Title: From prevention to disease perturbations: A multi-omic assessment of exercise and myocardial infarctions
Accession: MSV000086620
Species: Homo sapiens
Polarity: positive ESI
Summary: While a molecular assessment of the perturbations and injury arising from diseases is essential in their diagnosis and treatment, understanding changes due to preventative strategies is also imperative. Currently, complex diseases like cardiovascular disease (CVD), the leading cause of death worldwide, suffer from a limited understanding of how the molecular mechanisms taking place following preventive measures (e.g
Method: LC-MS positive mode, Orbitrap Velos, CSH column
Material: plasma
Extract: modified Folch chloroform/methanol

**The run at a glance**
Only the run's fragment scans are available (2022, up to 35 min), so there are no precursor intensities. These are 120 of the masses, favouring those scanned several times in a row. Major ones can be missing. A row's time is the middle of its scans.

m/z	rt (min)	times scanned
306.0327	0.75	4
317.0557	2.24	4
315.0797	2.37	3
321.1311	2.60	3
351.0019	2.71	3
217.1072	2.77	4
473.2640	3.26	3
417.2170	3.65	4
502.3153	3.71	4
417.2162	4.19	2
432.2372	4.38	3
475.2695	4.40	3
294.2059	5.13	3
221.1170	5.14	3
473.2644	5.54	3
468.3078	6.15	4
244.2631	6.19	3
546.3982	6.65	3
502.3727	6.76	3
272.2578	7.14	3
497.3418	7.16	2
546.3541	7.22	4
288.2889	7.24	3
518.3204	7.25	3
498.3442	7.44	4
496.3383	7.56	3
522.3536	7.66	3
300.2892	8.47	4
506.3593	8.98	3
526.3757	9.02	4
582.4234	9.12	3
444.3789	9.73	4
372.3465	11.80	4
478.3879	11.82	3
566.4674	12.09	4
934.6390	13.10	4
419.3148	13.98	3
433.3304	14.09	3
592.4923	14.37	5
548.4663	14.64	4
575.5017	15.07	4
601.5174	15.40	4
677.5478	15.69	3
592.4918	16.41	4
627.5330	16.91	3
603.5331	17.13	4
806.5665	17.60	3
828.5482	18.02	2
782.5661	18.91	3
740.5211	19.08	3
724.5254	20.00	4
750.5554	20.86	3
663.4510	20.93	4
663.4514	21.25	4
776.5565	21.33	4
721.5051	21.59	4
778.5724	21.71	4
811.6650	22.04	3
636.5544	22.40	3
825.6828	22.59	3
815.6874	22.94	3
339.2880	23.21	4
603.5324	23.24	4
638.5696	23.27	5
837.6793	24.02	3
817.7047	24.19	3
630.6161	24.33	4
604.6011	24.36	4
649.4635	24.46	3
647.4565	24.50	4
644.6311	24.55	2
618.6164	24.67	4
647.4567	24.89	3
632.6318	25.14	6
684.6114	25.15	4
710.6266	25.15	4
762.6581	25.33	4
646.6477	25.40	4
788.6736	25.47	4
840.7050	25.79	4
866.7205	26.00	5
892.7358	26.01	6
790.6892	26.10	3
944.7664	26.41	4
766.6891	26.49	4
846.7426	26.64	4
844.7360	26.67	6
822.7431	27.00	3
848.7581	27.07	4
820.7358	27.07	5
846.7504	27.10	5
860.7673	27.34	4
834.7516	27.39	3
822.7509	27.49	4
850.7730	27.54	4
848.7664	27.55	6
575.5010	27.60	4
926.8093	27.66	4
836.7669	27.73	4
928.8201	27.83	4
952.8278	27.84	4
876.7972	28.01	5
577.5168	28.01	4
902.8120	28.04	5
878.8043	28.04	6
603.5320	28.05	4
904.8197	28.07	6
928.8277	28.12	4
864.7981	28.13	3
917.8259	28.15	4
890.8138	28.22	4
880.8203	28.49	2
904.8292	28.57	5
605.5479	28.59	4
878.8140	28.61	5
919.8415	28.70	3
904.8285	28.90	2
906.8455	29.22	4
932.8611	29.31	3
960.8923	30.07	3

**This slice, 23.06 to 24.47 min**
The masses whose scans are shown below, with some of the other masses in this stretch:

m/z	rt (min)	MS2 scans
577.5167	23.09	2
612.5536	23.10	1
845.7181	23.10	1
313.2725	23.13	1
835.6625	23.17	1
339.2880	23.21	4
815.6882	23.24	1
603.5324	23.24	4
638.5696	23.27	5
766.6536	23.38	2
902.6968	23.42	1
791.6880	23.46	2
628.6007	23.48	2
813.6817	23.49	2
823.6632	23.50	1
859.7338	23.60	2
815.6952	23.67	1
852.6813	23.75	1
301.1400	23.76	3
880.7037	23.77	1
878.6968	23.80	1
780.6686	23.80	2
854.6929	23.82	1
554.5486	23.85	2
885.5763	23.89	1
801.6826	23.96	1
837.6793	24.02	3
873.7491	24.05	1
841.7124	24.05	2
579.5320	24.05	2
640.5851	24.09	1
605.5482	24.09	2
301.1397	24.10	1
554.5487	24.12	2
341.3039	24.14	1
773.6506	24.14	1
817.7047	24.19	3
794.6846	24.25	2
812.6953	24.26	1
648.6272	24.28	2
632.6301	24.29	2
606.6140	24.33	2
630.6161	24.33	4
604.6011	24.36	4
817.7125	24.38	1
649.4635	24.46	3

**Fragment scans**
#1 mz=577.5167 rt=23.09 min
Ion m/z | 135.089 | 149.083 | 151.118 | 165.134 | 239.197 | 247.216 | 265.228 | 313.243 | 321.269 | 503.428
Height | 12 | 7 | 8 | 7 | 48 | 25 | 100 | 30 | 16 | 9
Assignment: The ion is C37H69O4+. A better scan would help confirm this. Some main peaks are unassigned, so the spectrum may be mixed.

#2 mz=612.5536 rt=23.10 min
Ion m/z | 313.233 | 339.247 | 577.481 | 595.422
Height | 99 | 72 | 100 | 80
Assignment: Best ion formula, uncertain: C37H74NO5+. Some main peaks are unassigned, so the spectrum may be mixed.

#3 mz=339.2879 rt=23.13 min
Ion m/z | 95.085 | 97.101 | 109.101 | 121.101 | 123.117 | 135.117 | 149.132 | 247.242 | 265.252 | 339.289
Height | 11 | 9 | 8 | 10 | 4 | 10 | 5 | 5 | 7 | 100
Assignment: The ion is C21H39O3+.
Peak assignments: 95.085: C7H11+; 97.101: C7H13+; 109.101: C8H13+; 121.101: C9H13+; 123.117: C9H15+; 135.117: C10H15+; 149.132: C11H17+; 247.242: C18H31+ (loss of C3H8O3); 265.252: C18H33O+ (loss of C3H6O2); 339.289: precursor

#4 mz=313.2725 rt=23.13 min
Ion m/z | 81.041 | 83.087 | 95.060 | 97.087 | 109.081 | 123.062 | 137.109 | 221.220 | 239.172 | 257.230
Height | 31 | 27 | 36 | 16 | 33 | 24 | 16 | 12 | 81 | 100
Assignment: Best ion formula, uncertain: C19H37O3+. A better scan would help confirm this. Some main peaks are unassigned, so the spectrum may be mixed.

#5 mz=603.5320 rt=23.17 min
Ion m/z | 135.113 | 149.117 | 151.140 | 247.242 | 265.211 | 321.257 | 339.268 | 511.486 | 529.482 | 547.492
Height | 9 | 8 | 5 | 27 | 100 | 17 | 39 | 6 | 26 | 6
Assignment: Best ion formula, uncertain: C39H71O4+. Some main peaks are unassigned, so the spectrum may be mixed.

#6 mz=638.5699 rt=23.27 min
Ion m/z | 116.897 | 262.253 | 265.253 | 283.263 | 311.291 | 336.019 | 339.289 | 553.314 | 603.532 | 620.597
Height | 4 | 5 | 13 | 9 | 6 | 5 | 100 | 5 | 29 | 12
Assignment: Lipid: DG 18:1_18:1 (C39H72O5, [M+NH4]+).
Peak assignments: 262.253: C18H32N+; 265.253: C18H33O+; 283.263: C18H35O2+; 339.289: C21H39O3+; 603.532: C39H71O4+ (loss of H2O + NH3)

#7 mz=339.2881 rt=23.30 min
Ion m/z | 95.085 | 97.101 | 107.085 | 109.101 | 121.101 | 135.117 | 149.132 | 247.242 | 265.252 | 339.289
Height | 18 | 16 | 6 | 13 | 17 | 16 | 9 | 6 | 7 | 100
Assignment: The ion is C21H39O3+.
Peak assignments: 95.085: C7H11+; 97.101: C7H13+; 107.085: C8H11+; 109.101: C8H13+; 121.101: C9H13+; 135.117: C10H15+; 149.132: C11H17+; 247.242: C18H31+ (loss of C3H8O3); 265.252: C18H33O+ (loss of C3H6O2); 339.289: precursor

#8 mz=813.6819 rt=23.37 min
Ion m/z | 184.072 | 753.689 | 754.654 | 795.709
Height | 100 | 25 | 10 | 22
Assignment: Fragments are those of a sphingomyelin. Mass fits SM 42:2;O2, C47H93N2O6P, as [M+H]+.
Peak assignments: 184.072: C5H15NO4P+

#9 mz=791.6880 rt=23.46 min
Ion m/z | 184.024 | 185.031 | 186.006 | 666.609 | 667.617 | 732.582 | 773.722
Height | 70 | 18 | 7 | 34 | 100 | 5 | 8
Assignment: A weak lead: SM 40:0;O2, C45H93N2O6P, [M+H]+. The selected precursor is its M+2 isotope peak.

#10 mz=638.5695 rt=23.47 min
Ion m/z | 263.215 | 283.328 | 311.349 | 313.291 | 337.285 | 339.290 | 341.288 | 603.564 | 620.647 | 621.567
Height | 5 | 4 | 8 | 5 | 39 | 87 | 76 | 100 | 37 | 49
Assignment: The ion is C39H76NO5+. A better scan would help confirm this.

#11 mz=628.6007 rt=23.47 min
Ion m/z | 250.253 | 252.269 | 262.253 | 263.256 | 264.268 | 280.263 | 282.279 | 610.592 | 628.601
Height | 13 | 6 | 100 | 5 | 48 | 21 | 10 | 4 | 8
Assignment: [M+H-H2O]+ of Cer 42:3;O2, C42H79NO3 (rule-based lipid annotation). Sum composition; the individual chains are not resolved.
Peak assignments: 250.253: C17H32N+; 252.269: C17H34N+; 262.253: C18H32N+; 264.268: C18H34N+; 280.263: C18H34NO+; 282.279: C18H36NO+; 610.592: C42H76NO+ (loss of H2O); 628.601: precursor

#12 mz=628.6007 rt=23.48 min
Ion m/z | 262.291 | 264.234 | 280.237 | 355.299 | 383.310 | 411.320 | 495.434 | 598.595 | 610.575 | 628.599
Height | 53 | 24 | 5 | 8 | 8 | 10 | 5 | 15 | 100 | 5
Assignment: The ion is C42H78NO2+. A better scan would help confirm this. Some main peaks are unassigned, so the spectrum may be mixed.

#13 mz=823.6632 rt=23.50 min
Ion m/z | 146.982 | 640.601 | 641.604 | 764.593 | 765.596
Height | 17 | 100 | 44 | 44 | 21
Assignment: Ion C46H93N2NaO6P+, likely [M+Na]+ of C46H93N2O6P; structure open.
Peak assignments: 146.982: C2H5NaO4P+; 764.593: C43H84NNaO6P+ (loss of C3H9N)

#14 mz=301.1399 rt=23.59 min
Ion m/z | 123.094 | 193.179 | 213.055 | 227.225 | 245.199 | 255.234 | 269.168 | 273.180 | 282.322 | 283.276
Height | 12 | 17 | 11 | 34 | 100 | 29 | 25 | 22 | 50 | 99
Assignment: Best ion formula, uncertain: C16H22NaO4+. A better scan would help confirm this.

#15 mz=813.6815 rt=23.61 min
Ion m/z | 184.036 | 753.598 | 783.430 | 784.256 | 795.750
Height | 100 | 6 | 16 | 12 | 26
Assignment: A weak lead: SM 42:2;O2, C47H93N2O6P, [M+H]+. A better scan would help confirm this.
Peak assignments: 184.036: C4H11NO5P+

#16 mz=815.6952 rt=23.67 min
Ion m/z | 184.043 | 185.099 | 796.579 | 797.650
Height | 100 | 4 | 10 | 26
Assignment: A weak lead: SM 42:1;O2, C47H95N2O6P, [M+H]+. A better scan would help confirm this.

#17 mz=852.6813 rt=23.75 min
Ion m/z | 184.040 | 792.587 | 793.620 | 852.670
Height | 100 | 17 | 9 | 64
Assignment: Ion C50H95NO7P+, likely [M+H]+ of C50H94NO7P; structure open. A better scan would help confirm this.
Peak assignments: 184.040: C11H6NO2+

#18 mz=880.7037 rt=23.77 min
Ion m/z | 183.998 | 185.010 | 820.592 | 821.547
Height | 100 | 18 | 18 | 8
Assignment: Best ion formula, uncertain: C52H97NO7P+. The selected precursor is its M+2 isotope peak.

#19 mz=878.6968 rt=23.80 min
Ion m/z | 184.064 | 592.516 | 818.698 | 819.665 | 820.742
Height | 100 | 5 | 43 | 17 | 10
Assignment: Best ion formula, uncertain: C52H97NO7P+. A better scan would help confirm this.
Peak assignments: 819.665: C50H92O6P+ (loss of C2H5NO)

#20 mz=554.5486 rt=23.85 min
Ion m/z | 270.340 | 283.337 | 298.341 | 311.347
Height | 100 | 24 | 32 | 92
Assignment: Best ion formula, uncertain: C35H72NO3+. A better scan would help confirm this.

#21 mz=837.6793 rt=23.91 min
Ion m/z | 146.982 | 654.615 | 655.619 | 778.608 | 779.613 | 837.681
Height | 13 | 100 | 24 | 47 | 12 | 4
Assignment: Ion C47H95N2NaO6P+, likely [M+Na]+ of C47H95N2O6P; structure open.
Peak assignments: 146.982: C2H5NaO4P+; 778.608: C44H86NNaO6P+ (loss of C3H9N); 837.681: precursor

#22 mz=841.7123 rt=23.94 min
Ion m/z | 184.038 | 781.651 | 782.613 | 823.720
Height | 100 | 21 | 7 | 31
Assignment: Probably SM 44:2;O2, C49H97N2O6P, as [M+H]+. A better scan would help confirm this.
Peak assignments: 184.038: C4H11NO5P+

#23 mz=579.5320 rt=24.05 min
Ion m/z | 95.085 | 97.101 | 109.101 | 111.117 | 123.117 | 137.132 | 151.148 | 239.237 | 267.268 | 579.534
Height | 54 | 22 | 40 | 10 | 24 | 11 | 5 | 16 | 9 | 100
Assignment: Best ion formula, uncertain: C37H71O4+.
Peak assignments: 95.085: C7H11+; 97.101: C7H13+; 109.101: C8H13+; 111.117: C8H15+; 123.117: C9H15+; 137.132: C10H17+; 151.148: C11H19+; 239.237: C16H31O+; 267.268: C18H35O+; 579.534: precursor

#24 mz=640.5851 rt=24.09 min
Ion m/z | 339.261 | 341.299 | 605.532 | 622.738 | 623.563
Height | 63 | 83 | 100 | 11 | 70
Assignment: Best ion formula, uncertain: C39H78NO5+.

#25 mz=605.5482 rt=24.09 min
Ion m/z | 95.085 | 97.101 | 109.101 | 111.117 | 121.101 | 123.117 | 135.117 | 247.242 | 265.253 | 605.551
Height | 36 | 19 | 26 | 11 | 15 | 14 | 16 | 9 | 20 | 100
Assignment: The ion is C39H73O4+.
Peak assignments: 95.085: C7H11+; 97.101: C7H13+; 109.101: C8H13+; 111.117: C8H15+; 121.101: C9H13+; 123.117: C9H15+; 135.117: C10H15+; 247.242: C18H31+; 265.253: C18H33O+; 605.551: precursor

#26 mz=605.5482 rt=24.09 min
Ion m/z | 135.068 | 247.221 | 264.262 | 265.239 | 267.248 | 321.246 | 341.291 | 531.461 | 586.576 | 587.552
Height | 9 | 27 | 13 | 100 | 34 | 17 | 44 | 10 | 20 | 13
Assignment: Best ion formula, uncertain: C39H73O4+. A better scan would help confirm this. Some main peaks are unassigned, so the spectrum may be mixed.

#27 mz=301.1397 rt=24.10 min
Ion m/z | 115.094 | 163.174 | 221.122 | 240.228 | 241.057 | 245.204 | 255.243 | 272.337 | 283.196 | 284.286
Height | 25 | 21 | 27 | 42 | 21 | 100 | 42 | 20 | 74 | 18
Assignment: Best ion formula, uncertain: C16H22NaO4+. A better scan would help confirm this.

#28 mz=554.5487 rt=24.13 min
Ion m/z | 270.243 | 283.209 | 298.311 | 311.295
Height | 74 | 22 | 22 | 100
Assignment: The ion is C35H72NO3+.
Peak assignments: 270.243: C16H32NO2+; 298.311: C19H40NO+; 311.295: C20H39O2+

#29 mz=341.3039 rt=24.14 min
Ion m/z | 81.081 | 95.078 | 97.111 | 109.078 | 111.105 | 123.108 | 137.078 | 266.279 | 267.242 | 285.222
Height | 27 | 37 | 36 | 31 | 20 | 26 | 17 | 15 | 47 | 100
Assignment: Best ion formula, uncertain: C21H41O3+. A better scan would help confirm this. Some main peaks are unassigned, so the spectrum may be mixed.

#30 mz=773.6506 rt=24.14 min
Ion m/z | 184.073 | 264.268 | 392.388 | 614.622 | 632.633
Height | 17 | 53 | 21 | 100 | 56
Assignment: The ion is C44H90N2O6P+. Class: Organic phosphoric acids and derivatives.
Peak assignments: 184.073: C5H15NO4P+; 264.268: C18H34N+; 392.388: C26H50NO+; 614.622: C42H80NO+; 632.633: C42H82NO2+

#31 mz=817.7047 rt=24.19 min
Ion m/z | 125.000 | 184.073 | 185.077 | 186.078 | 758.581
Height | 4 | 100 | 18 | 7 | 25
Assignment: Best ion formula, uncertain: C47H96N2O6P+. The selected precursor is its M+2 isotope peak.

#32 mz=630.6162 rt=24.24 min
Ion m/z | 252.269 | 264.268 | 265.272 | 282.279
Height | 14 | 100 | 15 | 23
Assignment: Level 3: Cer 18:1;O2/24:1 | C42H81NO3 | [M+H-H2O]+.
Peak assignments: 252.269: C17H34N+; 264.268: C18H34N+; 282.279: C18H36NO+

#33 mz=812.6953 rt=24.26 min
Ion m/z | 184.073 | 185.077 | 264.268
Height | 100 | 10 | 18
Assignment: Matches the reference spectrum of HexCer 18:1;O2/24:0: C48H93NO8, ion [M+H]+.
Peak assignments: 264.268: C18H34N+

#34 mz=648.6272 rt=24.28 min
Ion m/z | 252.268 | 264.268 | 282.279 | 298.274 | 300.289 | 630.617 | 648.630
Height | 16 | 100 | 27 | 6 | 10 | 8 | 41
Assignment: Elutes with scan 32, and the two masses fit one molecule, C42H81NO3, as [M+H-H2O]+ there and [M+H]+ here. Lipid: Cer 18:1;O2/24:1 (C42H81NO3, [M+H]+).
Peak assignments: 252.268: C17H34N+; 264.268: C18H34N+; 282.279: C18H36NO+; 298.274: C18H36NO2+; 300.289: C18H38NO2+; 630.617: C42H80NO2+ (loss of H2O); 648.630: precursor

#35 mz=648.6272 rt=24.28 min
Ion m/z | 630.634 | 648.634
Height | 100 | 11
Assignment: Appears at about the same time as scan 32, and together they fit one molecule, C42H81NO3, as [M+H-H2O]+ there and [M+H]+ here. That would make the ion C42H82NO3+.

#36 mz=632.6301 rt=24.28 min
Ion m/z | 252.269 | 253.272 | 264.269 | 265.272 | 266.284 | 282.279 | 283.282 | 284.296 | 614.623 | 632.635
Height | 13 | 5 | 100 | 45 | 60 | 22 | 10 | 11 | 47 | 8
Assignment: [M+H-H2O]+ of Cer 18:1;O2/24:0, C42H83NO3 (rule-based lipid annotation). Double-bond positions are not determined.
Peak assignments: 252.269: C17H34N+; 264.269: C18H34N+; 266.284: C18H36N+; 282.279: C18H36NO+; 284.296: C18H38NO+; 614.623: C42H80NO+ (loss of H2O); 632.635: precursor

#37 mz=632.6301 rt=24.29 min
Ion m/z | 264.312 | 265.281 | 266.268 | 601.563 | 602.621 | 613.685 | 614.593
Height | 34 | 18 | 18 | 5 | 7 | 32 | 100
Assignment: The ion is C42H82NO2+. A better scan would help confirm this. Some main peaks are unassigned, so the spectrum may be mixed.

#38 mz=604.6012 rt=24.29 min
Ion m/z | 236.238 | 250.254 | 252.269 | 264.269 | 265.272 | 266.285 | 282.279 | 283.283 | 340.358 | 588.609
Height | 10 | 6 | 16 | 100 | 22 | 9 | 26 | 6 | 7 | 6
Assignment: Fragments are those of a ceramide. Mass fits Cer 18:1;O2/22:0, C40H79NO3, as [M+H-H2O]+.
Peak assignments: 236.238: C16H30N+; 250.254: C17H32N+; 252.269: C17H34N+; 264.269: C18H34N+; 266.285: C18H36N+; 282.279: C18H36NO+; 340.358: C22H46NO+

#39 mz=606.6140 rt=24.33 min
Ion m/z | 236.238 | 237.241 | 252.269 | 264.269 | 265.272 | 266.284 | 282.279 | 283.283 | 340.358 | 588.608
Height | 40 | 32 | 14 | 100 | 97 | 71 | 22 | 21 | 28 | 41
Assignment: Best ion formula, uncertain: C40H80NO2+. A better scan would help confirm this.
Chance of each structure for C40H79NO2 [M+H]+: N-[(E,2S,3R)-3-hydroxyoctadec-4-en-2-yl]docosanamide, CCCCCCCCCCCCCC=CC(O)C(C)NC(=O)CCCCCCCCCCCCCCCCCCCCC 0.26; other 0.74
Peak assignments: 236.238: C16H30N+; 252.269: C17H34N+; 264.269: C18H34N+; 266.284: C18H36N+; 282.279: C18H36NO+; 340.358: C22H46NO+; 588.608: C40H78NO+ (loss of H2O)

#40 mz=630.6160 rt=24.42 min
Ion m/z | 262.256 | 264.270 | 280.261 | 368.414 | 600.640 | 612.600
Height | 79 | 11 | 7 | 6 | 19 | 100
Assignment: Best ion formula, uncertain: C42H80NO2+. This ion alone may not settle the call.

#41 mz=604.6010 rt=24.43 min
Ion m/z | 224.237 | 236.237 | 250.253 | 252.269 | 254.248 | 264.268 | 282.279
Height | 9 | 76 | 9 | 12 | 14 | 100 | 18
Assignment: Fragments are those of a ceramide. Mass fits Cer 40:1;O2, C40H79NO3, as [M+H-H2O]+.
Peak assignments: 224.237: C15H30N+; 236.237: C16H30N+; 250.253: C17H32N+; 252.269: C17H34N+; 254.248: C16H32NO+; 264.268: C18H34N+; 282.279: C18H36NO+

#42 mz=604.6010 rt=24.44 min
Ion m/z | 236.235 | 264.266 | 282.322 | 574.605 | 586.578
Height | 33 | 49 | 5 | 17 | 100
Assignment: Best ion formula, uncertain: C40H78NO2+. A better scan would help confirm this. Some main peaks are unassigned, so the spectrum may be mixed.

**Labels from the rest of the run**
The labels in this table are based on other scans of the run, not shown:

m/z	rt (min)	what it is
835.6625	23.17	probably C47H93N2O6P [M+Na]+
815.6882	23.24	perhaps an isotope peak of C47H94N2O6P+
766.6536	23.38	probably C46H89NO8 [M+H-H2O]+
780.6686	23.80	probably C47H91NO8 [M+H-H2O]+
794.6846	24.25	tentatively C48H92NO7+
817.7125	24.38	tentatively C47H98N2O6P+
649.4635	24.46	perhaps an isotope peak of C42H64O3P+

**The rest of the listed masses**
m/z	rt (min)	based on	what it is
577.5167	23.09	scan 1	probably C37H69O4+ (the spectrum may be mixed)
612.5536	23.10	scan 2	tentatively C37H74NO5+ (the spectrum may be mixed)
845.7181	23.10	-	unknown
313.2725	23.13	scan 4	tentatively C19H37O3+ (the spectrum may be mixed)
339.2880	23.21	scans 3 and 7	C21H39O3+
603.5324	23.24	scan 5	tentatively C39H71O4+ (the spectrum may be mixed)
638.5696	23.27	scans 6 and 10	DG 18:1_18:1, C39H72O5 [M+NH4]+
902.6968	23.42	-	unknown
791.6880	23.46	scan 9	perhaps an isotope peak of C45H94N2O6P+
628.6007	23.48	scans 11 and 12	Cer 42:3;O2, C42H79NO3 [M+H-H2O]+
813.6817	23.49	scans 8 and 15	SM 42:2;O2, C47H93N2O6P [M+H]+
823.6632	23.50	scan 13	probably C46H93N2O6P [M+Na]+
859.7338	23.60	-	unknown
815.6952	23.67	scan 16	tentatively SM 42:1;O2, C47H95N2O6P [M+H]+
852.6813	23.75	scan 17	probably C50H94NO7P [M+H]+
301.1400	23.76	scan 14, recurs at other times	tentatively C16H22NaO4+ (perhaps background, or a peak's tail)
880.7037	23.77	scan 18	perhaps an isotope peak of C52H97NO7P+
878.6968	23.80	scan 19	tentatively C52H97NO7P+
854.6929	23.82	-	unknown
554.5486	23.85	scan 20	tentatively C35H72NO3+
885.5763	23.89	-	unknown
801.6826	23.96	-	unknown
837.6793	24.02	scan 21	probably C47H95N2O6P [M+Na]+
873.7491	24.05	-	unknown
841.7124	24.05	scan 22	likely SM 44:2;O2, C49H97N2O6P [M+H]+
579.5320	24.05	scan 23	tentatively C37H71O4+
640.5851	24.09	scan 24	tentatively C39H78NO5+
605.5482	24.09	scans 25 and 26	C39H73O4+
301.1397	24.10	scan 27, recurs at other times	tentatively C16H22NaO4+ (perhaps background, or a peak's tail)
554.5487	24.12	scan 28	C35H72NO3+
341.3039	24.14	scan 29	tentatively C21H41O3+ (the spectrum may be mixed)
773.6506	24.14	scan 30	C44H90N2O6P+
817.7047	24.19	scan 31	perhaps an isotope peak of C47H96N2O6P+
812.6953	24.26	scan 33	putatively HexCer 18:1;O2/24:0, C48H93NO8 [M+H]+
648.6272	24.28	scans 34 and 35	Cer 18:1;O2/24:1, C42H81NO3 [M+H]+
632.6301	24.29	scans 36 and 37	Cer 18:1;O2/24:0, C42H83NO3 [M+H-H2O]+
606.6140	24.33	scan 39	tentatively C40H80NO2+
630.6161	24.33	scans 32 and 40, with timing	probably [M+H-H2O]+ of the molecule that gives 648.6272 (Cer 18:1;O2/24:1)
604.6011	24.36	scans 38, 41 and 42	Cer 18:1;O2/22:0, C40H79NO3 [M+H-H2O]+

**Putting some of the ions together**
- At 24.28 min, 2 masses probably come from one molecule, Cer 18:1;O2/24:1 (C42H81NO3): 648.6272 [M+H]+ and 630.6161 [M+H-H2O]+.